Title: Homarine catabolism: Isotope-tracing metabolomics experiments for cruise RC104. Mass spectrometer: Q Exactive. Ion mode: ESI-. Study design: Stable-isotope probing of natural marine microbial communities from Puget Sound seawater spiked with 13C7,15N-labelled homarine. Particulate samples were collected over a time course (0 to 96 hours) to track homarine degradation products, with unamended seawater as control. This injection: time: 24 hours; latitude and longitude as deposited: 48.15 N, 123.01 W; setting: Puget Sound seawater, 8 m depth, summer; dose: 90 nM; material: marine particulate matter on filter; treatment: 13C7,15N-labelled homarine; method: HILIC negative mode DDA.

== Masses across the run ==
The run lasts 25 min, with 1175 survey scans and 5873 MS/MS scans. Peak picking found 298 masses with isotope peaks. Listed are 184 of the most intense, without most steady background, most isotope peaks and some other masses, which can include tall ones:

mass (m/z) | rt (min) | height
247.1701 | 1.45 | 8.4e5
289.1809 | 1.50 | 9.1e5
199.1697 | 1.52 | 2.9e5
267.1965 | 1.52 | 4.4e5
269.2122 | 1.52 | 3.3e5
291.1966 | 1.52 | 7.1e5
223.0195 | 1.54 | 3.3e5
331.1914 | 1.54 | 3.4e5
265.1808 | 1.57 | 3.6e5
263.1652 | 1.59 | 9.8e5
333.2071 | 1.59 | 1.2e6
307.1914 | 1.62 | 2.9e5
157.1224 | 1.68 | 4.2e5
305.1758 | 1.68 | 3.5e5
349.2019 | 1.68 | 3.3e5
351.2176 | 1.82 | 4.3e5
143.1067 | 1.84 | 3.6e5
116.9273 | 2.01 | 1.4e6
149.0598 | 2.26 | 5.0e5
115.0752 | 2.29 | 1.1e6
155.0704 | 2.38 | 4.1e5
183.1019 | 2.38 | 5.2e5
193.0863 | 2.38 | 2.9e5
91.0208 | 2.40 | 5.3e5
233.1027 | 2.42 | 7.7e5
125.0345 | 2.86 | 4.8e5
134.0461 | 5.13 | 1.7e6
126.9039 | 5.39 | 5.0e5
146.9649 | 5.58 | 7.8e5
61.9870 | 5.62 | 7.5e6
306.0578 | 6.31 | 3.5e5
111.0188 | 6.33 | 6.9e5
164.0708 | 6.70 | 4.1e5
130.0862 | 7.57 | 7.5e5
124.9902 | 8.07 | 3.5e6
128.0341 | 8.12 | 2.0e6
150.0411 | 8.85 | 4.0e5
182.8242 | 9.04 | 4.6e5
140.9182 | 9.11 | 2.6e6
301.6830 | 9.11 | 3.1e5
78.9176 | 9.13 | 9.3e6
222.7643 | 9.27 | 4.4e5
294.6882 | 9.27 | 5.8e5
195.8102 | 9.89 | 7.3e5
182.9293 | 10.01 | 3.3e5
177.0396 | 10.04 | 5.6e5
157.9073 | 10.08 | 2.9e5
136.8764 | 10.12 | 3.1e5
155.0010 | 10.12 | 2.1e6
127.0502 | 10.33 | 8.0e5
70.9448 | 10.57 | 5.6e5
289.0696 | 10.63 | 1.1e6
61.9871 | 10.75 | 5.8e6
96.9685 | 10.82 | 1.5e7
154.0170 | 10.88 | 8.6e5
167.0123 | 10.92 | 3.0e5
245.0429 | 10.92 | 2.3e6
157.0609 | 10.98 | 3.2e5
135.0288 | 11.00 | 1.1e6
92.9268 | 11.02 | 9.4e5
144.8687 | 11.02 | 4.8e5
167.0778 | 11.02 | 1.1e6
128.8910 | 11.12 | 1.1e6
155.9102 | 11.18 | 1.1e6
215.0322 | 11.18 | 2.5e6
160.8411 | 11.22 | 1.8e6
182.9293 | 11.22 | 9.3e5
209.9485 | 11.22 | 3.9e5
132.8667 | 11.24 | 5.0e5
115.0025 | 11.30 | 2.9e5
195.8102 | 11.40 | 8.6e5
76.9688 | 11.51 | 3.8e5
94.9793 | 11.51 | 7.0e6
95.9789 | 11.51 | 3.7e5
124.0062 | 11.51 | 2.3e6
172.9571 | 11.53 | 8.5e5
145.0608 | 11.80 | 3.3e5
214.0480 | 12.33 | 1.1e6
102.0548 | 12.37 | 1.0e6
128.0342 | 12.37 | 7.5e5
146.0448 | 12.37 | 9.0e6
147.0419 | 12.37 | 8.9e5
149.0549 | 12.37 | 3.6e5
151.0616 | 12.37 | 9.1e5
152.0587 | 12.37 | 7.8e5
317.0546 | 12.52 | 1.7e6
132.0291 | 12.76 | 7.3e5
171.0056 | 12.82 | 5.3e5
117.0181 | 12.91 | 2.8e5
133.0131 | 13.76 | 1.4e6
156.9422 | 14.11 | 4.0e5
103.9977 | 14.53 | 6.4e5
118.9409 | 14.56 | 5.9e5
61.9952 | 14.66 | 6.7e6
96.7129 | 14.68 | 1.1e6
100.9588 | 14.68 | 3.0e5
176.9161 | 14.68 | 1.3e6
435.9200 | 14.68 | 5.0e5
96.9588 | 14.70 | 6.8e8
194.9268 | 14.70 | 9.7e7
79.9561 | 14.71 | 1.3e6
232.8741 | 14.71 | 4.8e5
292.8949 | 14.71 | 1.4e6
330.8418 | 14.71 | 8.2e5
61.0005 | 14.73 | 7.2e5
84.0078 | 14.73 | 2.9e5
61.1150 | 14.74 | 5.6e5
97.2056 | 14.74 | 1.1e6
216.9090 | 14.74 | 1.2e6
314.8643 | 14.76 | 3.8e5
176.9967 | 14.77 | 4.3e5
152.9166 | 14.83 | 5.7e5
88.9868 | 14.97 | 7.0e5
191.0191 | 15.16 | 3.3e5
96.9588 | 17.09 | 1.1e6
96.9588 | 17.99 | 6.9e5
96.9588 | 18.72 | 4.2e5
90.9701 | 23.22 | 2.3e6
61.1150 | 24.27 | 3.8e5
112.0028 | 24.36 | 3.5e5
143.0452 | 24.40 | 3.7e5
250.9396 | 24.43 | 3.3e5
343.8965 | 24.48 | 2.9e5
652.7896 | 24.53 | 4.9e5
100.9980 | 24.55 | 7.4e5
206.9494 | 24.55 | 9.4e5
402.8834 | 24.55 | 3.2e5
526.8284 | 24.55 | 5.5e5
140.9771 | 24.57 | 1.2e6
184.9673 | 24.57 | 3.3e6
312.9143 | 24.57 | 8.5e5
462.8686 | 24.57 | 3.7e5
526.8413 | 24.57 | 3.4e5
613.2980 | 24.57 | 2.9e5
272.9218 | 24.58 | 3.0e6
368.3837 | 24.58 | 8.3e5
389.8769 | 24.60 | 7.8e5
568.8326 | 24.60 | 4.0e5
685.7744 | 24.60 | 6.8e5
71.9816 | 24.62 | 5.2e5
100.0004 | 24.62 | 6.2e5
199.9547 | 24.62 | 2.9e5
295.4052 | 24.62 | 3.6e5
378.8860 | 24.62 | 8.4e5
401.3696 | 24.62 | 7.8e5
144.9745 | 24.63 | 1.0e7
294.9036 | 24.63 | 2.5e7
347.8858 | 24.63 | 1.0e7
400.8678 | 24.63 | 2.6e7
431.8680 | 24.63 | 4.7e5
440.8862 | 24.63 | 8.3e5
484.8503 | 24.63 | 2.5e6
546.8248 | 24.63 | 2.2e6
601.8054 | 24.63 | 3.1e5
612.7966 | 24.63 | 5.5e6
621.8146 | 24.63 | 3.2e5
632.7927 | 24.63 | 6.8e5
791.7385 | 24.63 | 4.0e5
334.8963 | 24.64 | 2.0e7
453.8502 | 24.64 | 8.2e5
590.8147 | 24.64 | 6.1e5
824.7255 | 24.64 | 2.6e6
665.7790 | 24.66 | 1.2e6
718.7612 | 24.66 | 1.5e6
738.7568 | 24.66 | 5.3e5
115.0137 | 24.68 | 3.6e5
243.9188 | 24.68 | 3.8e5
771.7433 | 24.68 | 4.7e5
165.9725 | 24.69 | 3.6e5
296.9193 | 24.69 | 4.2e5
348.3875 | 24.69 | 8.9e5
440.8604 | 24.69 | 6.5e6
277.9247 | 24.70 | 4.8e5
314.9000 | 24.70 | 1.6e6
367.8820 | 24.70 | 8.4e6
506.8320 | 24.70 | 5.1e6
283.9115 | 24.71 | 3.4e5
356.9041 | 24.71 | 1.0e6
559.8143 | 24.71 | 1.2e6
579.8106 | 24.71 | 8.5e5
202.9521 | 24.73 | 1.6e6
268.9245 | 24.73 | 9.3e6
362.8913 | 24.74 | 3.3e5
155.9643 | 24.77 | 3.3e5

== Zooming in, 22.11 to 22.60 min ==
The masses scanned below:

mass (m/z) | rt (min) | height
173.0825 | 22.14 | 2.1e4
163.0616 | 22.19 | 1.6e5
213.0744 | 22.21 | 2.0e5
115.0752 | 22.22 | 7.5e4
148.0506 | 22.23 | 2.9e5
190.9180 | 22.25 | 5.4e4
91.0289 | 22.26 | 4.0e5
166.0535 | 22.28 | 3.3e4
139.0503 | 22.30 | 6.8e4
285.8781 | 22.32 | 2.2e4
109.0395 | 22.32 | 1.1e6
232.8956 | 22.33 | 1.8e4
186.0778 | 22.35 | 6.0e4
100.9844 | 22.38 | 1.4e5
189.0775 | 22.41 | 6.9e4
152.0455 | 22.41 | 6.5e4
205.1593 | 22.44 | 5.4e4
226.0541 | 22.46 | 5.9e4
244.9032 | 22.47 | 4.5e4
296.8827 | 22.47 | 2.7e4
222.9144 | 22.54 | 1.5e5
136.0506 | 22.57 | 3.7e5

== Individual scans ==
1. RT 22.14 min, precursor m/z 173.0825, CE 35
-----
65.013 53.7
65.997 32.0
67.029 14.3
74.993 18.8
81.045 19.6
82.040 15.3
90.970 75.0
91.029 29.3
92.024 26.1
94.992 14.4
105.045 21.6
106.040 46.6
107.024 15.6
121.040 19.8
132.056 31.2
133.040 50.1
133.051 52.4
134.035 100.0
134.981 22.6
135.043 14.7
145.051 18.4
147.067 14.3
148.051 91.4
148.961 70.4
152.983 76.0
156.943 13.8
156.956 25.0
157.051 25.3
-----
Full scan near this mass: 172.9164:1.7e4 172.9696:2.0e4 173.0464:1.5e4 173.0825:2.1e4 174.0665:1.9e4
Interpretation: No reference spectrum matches. Formula: undetermined. By mass alone: 133.051 C6H5N4-, 132.056 C7H6N3-, 106.040 C5H4N3-, 105.045 C6H5N2-, 92.024 C4H2N3-, 91.029 C5H3N2-, 81.045 C4H5N2-, 67.029 C3H3N2-. The spectrum may be mixed.

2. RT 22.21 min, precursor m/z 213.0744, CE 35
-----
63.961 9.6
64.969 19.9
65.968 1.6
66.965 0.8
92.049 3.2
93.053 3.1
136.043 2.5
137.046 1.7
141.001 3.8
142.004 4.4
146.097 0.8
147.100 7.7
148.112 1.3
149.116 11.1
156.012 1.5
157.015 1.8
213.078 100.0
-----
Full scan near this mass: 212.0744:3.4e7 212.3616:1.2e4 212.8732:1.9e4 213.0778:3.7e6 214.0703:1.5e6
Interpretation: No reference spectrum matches. Formula: undetermined. By mass alone: 92.049 C6H6N-. The spectrum may be mixed.

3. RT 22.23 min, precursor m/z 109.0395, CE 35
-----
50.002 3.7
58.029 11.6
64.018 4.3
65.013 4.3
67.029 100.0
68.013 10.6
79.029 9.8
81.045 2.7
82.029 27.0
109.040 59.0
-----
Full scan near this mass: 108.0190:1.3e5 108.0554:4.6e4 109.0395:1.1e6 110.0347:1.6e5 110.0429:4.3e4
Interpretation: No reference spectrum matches. Formula: undetermined. Neutral losses: HCN to 82.029, C2H2O to 67.029. By mass alone: 82.029 C4H4NO-, 79.029 C4H3N2-, 68.013 C3H2NO-, 67.029 C3H3N2-.

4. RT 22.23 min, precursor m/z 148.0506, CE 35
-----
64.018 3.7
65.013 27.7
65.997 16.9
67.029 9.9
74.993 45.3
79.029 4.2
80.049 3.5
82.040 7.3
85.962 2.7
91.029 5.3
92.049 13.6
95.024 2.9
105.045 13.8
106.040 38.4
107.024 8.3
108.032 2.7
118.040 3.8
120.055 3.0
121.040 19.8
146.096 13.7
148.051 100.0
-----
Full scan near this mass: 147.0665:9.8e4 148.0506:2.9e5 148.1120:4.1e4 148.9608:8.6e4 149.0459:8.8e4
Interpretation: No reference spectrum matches. Formula: undetermined. Neutral losses: HCN to 121.040, C2H2O to 106.040, HNCO to 105.045. By mass alone: 120.055 C6H6N3-, 118.040 C6H4N3-, 106.040 C5H4N3-, 105.045 C6H5N2-, 95.024 C4H3N2O-, 92.049 C6H6N-, 91.029 C5H3N2-, 82.040 C3H4N3-, 80.049 C5H6N-, 79.029 C4H3N2-, 67.029 C3H3N2-, 64.018 C4H2N-.

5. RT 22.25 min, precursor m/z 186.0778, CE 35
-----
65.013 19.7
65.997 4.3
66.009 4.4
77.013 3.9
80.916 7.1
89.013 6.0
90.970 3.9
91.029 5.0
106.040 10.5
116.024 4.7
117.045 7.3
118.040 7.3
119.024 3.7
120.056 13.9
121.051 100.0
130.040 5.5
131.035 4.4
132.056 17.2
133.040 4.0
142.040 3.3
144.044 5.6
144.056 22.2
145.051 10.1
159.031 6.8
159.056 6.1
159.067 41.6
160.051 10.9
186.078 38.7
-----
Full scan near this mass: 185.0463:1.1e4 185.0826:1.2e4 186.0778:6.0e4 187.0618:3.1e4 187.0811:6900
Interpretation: Ion C9H8N5-, likely [M-H]- of C9H9N5; structure open. This scan alone may not settle the call.
Peak formulas, by exact mass:
  186.078 C9H8N5- precursor
  159.067 C8H7N4- loss of HCN
  145.051 C7H5N4- loss of C2H3N
  144.056 C8H6N3- loss of CH2N2
  132.056 C7H6N3- loss of C2H2N2
  130.040 C7H4N3- loss of C2H4N2
  121.051 C5H5N4- loss of C4H3N
  120.056 C6H6N3- loss of C3H2N2
  118.040 C6H4N3- loss of C3H4N2
  117.045 C7H5N2- loss of C2H3N3
  106.040 C5H4N3- loss of C4H4N2
  91.029 C5H3N2- loss of C4H5N3
  65.013 C3HN2-

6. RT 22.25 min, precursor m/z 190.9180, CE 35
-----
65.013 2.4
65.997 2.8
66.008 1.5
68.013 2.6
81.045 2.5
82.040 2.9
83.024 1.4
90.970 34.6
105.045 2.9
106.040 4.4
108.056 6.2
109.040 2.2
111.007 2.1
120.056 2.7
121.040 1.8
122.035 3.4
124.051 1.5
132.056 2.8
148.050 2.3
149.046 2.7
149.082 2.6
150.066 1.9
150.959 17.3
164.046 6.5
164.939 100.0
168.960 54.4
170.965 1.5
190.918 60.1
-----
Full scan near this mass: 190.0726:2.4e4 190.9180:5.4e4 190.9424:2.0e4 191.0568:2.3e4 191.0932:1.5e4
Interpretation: Reads as inorganic or metal-containing ion. The spectrum may be mixed.

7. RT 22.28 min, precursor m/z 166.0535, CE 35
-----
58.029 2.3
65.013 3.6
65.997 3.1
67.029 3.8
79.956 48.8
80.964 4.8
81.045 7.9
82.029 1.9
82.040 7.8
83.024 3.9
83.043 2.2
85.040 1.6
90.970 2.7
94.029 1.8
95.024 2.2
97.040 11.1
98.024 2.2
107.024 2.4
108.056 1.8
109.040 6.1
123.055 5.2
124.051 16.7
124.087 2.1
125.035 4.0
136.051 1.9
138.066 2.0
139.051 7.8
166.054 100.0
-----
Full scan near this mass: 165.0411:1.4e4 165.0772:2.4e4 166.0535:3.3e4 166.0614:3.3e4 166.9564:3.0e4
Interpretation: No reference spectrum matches. Formula: undetermined.

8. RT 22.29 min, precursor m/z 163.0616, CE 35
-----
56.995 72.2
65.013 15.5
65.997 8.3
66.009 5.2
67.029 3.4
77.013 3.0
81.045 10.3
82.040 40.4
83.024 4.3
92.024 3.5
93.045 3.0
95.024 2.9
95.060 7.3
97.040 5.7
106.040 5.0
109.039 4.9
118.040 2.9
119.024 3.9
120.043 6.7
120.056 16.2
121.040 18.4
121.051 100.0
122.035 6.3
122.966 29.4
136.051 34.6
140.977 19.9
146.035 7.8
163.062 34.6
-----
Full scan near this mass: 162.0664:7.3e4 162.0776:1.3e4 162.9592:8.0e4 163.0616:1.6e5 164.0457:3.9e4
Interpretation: Tentative composition C7H7N4O-. The call may need more than this one scan.
Peak formulas, by exact mass:
  163.062 C7H7N4O- precursor
  146.035 C7H4N3O- loss of NH3
  136.051 C6H6N3O- loss of HCN
  122.035 C5H4N3O- loss of C2H3N
  121.051 C5H5N4- loss of C2H2O
  121.040 C6H5N2O- loss of CH2N2
  120.056 C6H6N3- loss of HNCO
  109.039 C5H5N2O- loss of C2H2N2
  106.040 C5H4N3- loss of C2H3NO
  97.040 C4H5N2O- loss of C3H2N2
  95.060 C5H7N2- loss of C2N2O
  83.024 C3H3N2O- loss of C4H4N2
  82.040 C3H4N3- loss of C4H3NO
  81.045 C4H5N2- loss of C3H2N2O
  65.997 C3NO- loss of C4H7N3
  65.013 C3HN2- loss of C4H6N2O

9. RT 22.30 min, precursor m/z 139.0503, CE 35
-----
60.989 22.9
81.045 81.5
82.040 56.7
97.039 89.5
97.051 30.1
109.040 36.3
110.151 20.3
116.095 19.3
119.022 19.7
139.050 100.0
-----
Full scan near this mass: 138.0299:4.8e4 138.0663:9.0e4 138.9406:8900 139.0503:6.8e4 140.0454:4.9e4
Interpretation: Tentative composition C6H7N2O2-.
Peak formulas, by exact mass:
  139.050 C6H7N2O2- precursor
  109.040 C5H5N2O- loss of CH2O
  97.039 C4H5N2O- loss of C2H2O
  81.045 C4H5N2- loss of C2H2O2

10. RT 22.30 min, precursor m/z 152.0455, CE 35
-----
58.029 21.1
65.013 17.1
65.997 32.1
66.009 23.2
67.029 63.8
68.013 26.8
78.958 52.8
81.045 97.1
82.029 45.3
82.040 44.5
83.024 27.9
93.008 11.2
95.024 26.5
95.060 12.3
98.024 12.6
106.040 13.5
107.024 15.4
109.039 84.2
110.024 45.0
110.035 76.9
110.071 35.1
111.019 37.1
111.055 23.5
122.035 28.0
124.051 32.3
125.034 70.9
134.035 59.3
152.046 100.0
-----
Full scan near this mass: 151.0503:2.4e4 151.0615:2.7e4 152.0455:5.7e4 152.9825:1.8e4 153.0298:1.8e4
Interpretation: Tentative composition C6H6N3O2-.
Peak formulas, by exact mass:
  152.046 C6H6N3O2- precursor
  134.035 C6H4N3O- loss of H2O
  125.034 C5H5N2O2- loss of HCN
  124.051 C5H6N3O- loss of CO
  122.035 C5H4N3O- loss of CH2O
  111.019 C4H3N2O2- loss of C2H3N
  110.035 C4H4N3O- loss of C2H2O
  110.024 C5H4NO2- loss of CH2N2
  109.039 C5H5N2O- loss of HNCO
  107.024 C5H3N2O- loss of CH3NO
  106.040 C5H4N3- loss of CH2O2
  98.024 C4H4NO2- loss of C2H2N2
  95.024 C4H3N2O- loss of C2H3NO
  93.008 C4HN2O- loss of C2H5NO
  83.024 C3H3N2O- loss of C3H3NO
  82.040 C3H4N3- loss of C3H2O2
  82.029 C4H4NO- loss of C2H2N2O
  81.045 C4H5N2- loss of C2HNO2
  68.013 C3H2NO- loss of C3H4N2O
  67.029 C3H3N2- loss of C3H3NO2
  65.997 C3NO- loss of C3H6N2O
  65.013 C3HN2- loss of C3H5NO2
  58.029 C2H4NO- loss of C4H2N2O

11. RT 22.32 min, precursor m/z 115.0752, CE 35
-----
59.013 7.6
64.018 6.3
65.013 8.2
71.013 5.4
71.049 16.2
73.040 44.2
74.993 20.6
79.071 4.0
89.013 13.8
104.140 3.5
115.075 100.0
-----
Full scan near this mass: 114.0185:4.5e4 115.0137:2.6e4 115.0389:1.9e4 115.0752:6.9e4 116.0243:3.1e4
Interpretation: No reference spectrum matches. Formula: undetermined. Neutral losses: C4H8 to 59.013. By mass alone: 73.040 C2H5N2O-, 71.013 C3H3O2-.

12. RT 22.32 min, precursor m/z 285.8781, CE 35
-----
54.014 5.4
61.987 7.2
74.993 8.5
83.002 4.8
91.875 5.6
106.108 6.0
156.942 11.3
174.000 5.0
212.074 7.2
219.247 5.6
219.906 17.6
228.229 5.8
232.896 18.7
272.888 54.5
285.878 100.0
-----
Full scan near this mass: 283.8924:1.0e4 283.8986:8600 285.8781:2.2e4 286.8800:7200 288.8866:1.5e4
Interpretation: Reads as inorganic or metal-containing ion.

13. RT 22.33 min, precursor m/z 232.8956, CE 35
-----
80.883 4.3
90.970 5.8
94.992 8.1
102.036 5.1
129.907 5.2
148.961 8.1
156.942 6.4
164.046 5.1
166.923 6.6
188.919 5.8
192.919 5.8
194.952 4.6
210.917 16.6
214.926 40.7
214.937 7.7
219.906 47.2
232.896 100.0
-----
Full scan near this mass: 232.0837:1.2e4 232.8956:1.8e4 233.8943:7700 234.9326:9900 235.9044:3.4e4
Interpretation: Reads as inorganic or metal-containing ion.

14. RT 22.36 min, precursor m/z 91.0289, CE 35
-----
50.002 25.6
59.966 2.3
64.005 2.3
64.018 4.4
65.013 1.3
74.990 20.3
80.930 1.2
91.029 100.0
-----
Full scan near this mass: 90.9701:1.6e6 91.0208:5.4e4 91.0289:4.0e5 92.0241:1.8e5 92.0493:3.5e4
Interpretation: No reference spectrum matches. Formula: undetermined. By mass alone: 64.018 C4H2N-. The spectrum may be mixed.

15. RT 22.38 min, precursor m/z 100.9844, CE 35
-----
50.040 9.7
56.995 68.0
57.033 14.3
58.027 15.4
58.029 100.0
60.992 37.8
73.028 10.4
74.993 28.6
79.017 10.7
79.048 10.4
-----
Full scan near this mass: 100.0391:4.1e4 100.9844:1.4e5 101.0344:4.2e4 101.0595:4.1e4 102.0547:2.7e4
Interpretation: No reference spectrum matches. Formula: undetermined. Neutral losses: CO2 to 56.995.

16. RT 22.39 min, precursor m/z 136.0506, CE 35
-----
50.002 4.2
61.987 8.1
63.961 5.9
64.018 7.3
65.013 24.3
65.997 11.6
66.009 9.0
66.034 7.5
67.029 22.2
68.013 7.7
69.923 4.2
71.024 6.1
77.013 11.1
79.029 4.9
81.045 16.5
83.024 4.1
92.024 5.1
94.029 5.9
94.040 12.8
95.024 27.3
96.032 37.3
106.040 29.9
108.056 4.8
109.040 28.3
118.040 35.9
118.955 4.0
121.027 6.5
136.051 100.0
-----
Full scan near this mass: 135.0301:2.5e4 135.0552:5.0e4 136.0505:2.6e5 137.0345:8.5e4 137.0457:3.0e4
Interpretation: Ion formula C6H6N3O-; adduct and structure open.
Peak formulas, by exact mass:
  136.051 C6H6N3O- precursor
  121.027 C5H3N3O-•
  118.040 C6H4N3- loss of H2O
  109.040 C5H5N2O- loss of HCN
  108.056 C5H6N3- loss of CO
  106.040 C5H4N3- loss of CH2O
  96.032 C4H4N2O-•
  95.024 C4H3N2O- loss of C2H3N
  94.040 C4H4N3- loss of C2H2O
  94.029 C5H4NO- loss of CH2N2
  92.024 C4H2N3- loss of C2H4O
  83.024 C3H3N2O- loss of C3H3N
  81.045 C4H5N2- loss of C2HNO
  79.029 C4H3N2- loss of C2H3NO
  77.013 C4HN2- loss of C2H5NO
  71.024 C2H3N2O- loss of C4H3N
  68.013 C3H2NO- loss of C3H4N2
  67.029 C3H3N2- loss of C3H3NO
  66.034 C4H4N- loss of C2H2N2O
  65.997 C3NO- loss of C3H6N2
  65.013 C3HN2- loss of C3H5NO
  64.018 C4H2N- loss of C2H4N2O
  50.002 C3N- loss of C3H6N2O

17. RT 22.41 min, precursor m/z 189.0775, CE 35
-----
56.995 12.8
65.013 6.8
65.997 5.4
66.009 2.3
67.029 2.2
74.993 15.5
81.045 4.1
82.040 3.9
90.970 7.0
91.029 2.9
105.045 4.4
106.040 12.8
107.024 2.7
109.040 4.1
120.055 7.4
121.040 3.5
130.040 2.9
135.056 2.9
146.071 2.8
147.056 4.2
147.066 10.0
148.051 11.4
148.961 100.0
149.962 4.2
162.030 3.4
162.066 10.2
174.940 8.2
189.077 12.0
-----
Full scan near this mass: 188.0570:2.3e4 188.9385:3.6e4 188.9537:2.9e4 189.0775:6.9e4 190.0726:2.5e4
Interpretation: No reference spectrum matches. Formula: undetermined. By mass alone: 147.066 C7H7N4-, 120.055 C6H6N3-, 106.040 C5H4N3-.

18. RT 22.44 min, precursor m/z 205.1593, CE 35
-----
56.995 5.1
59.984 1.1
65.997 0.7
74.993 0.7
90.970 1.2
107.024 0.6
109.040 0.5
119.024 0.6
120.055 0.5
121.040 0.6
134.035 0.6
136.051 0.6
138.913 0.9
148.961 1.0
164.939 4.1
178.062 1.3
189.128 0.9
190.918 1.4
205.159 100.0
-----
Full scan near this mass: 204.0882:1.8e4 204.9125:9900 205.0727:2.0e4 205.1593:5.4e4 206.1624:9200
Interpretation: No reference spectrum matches. Formula: undetermined.

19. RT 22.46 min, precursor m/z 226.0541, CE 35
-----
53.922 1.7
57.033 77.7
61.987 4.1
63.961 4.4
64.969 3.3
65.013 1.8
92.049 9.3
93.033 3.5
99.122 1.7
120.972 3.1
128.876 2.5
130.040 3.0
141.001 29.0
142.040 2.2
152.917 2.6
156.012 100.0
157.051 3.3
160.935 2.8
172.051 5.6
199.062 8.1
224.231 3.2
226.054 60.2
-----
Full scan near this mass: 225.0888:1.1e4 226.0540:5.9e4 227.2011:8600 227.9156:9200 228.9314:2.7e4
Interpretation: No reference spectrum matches. Formula: undetermined. By mass alone: 92.049 C6H6N-, 57.033 C3H5O-.

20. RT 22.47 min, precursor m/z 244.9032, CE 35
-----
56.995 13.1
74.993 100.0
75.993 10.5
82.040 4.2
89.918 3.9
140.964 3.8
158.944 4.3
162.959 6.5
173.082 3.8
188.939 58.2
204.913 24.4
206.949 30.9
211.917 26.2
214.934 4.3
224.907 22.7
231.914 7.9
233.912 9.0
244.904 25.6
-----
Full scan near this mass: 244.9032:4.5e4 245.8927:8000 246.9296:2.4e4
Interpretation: Reads as inorganic or metal-containing ion.

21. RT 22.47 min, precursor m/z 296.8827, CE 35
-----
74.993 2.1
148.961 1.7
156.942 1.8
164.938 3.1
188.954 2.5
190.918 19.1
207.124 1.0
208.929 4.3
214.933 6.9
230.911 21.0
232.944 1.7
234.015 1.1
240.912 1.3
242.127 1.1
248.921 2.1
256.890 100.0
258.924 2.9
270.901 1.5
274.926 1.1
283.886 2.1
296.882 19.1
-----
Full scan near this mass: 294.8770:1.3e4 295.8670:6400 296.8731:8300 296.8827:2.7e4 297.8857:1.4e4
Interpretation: Reads as inorganic or metal-containing ion.

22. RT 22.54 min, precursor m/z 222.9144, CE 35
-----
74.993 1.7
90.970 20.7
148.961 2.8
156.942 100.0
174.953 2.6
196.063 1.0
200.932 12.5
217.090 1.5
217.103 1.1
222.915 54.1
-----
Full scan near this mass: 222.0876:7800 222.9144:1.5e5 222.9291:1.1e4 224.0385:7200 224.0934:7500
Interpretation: Reads as inorganic or metal-containing ion.

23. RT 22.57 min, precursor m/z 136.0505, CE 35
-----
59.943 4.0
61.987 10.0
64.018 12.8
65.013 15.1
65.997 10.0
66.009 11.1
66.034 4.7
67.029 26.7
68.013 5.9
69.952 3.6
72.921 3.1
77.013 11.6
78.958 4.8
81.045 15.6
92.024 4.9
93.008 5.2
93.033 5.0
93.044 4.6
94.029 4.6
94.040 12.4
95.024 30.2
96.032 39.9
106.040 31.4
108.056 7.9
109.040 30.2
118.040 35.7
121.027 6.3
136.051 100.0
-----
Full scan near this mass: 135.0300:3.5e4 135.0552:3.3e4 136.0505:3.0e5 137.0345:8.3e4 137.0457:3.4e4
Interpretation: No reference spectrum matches. Formula: undetermined. Neutral losses: H2O to 118.040, HCN to 109.040, CH2O to 106.040, C2H2O to 94.040. By mass alone: 118.040 C6H4N3-, 109.040 C5H5N2O-, 108.056 C5H6N3-, 106.040 C5H4N3-, 95.024 C4H3N2O-, 94.040 C4H4N3-, 94.029 C5H4NO-, 93.044 C5H5N2-, 92.024 C4H2N3-, 81.045 C4H5N2-, 68.013 C3H2NO-, 67.029 C3H3N2-, 66.034 C4H4N-, 64.018 C4H2N-.

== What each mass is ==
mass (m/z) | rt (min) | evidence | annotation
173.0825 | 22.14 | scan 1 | no label
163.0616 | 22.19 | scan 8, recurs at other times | tentatively C7H7N4O- (perhaps background, or a peak's tail)
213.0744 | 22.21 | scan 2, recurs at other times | no label (perhaps background, or a peak's tail)
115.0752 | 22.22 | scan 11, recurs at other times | no label (perhaps background, or a peak's tail)
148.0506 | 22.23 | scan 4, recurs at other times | no label (perhaps background, or a peak's tail)
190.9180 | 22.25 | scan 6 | probably an inorganic or metal-containing ion
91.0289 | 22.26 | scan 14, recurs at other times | no label (perhaps background, or a peak's tail)
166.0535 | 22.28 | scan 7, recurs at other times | no label (perhaps background, or a peak's tail)
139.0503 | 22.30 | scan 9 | tentatively C6H7N2O2-
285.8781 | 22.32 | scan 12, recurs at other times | probably an inorganic or metal-containing ion (perhaps background, or a peak's tail)
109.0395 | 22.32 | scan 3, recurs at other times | no label (perhaps background, or a peak's tail)
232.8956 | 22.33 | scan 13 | probably an inorganic or metal-containing ion
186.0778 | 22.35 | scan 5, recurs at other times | probably C9H9N5 [M-H]- (perhaps background, or a peak's tail)
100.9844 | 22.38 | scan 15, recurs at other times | no label (perhaps background, or a peak's tail)
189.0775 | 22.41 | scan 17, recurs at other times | no label (perhaps background, or a peak's tail)
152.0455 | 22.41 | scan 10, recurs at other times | tentatively C6H6N3O2- (perhaps background, or a peak's tail)
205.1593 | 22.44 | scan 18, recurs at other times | no label (perhaps background, or a peak's tail)
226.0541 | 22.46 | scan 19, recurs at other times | no label (perhaps background, or a peak's tail)
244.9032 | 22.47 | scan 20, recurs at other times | probably an inorganic or metal-containing ion (perhaps background, or a peak's tail)
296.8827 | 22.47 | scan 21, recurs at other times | probably an inorganic or metal-containing ion (perhaps background, or a peak's tail)
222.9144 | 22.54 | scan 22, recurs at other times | probably an inorganic or metal-containing ion (perhaps background, or a peak's tail)
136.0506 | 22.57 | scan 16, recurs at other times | C6H6N3O- (perhaps background, or a peak's tail)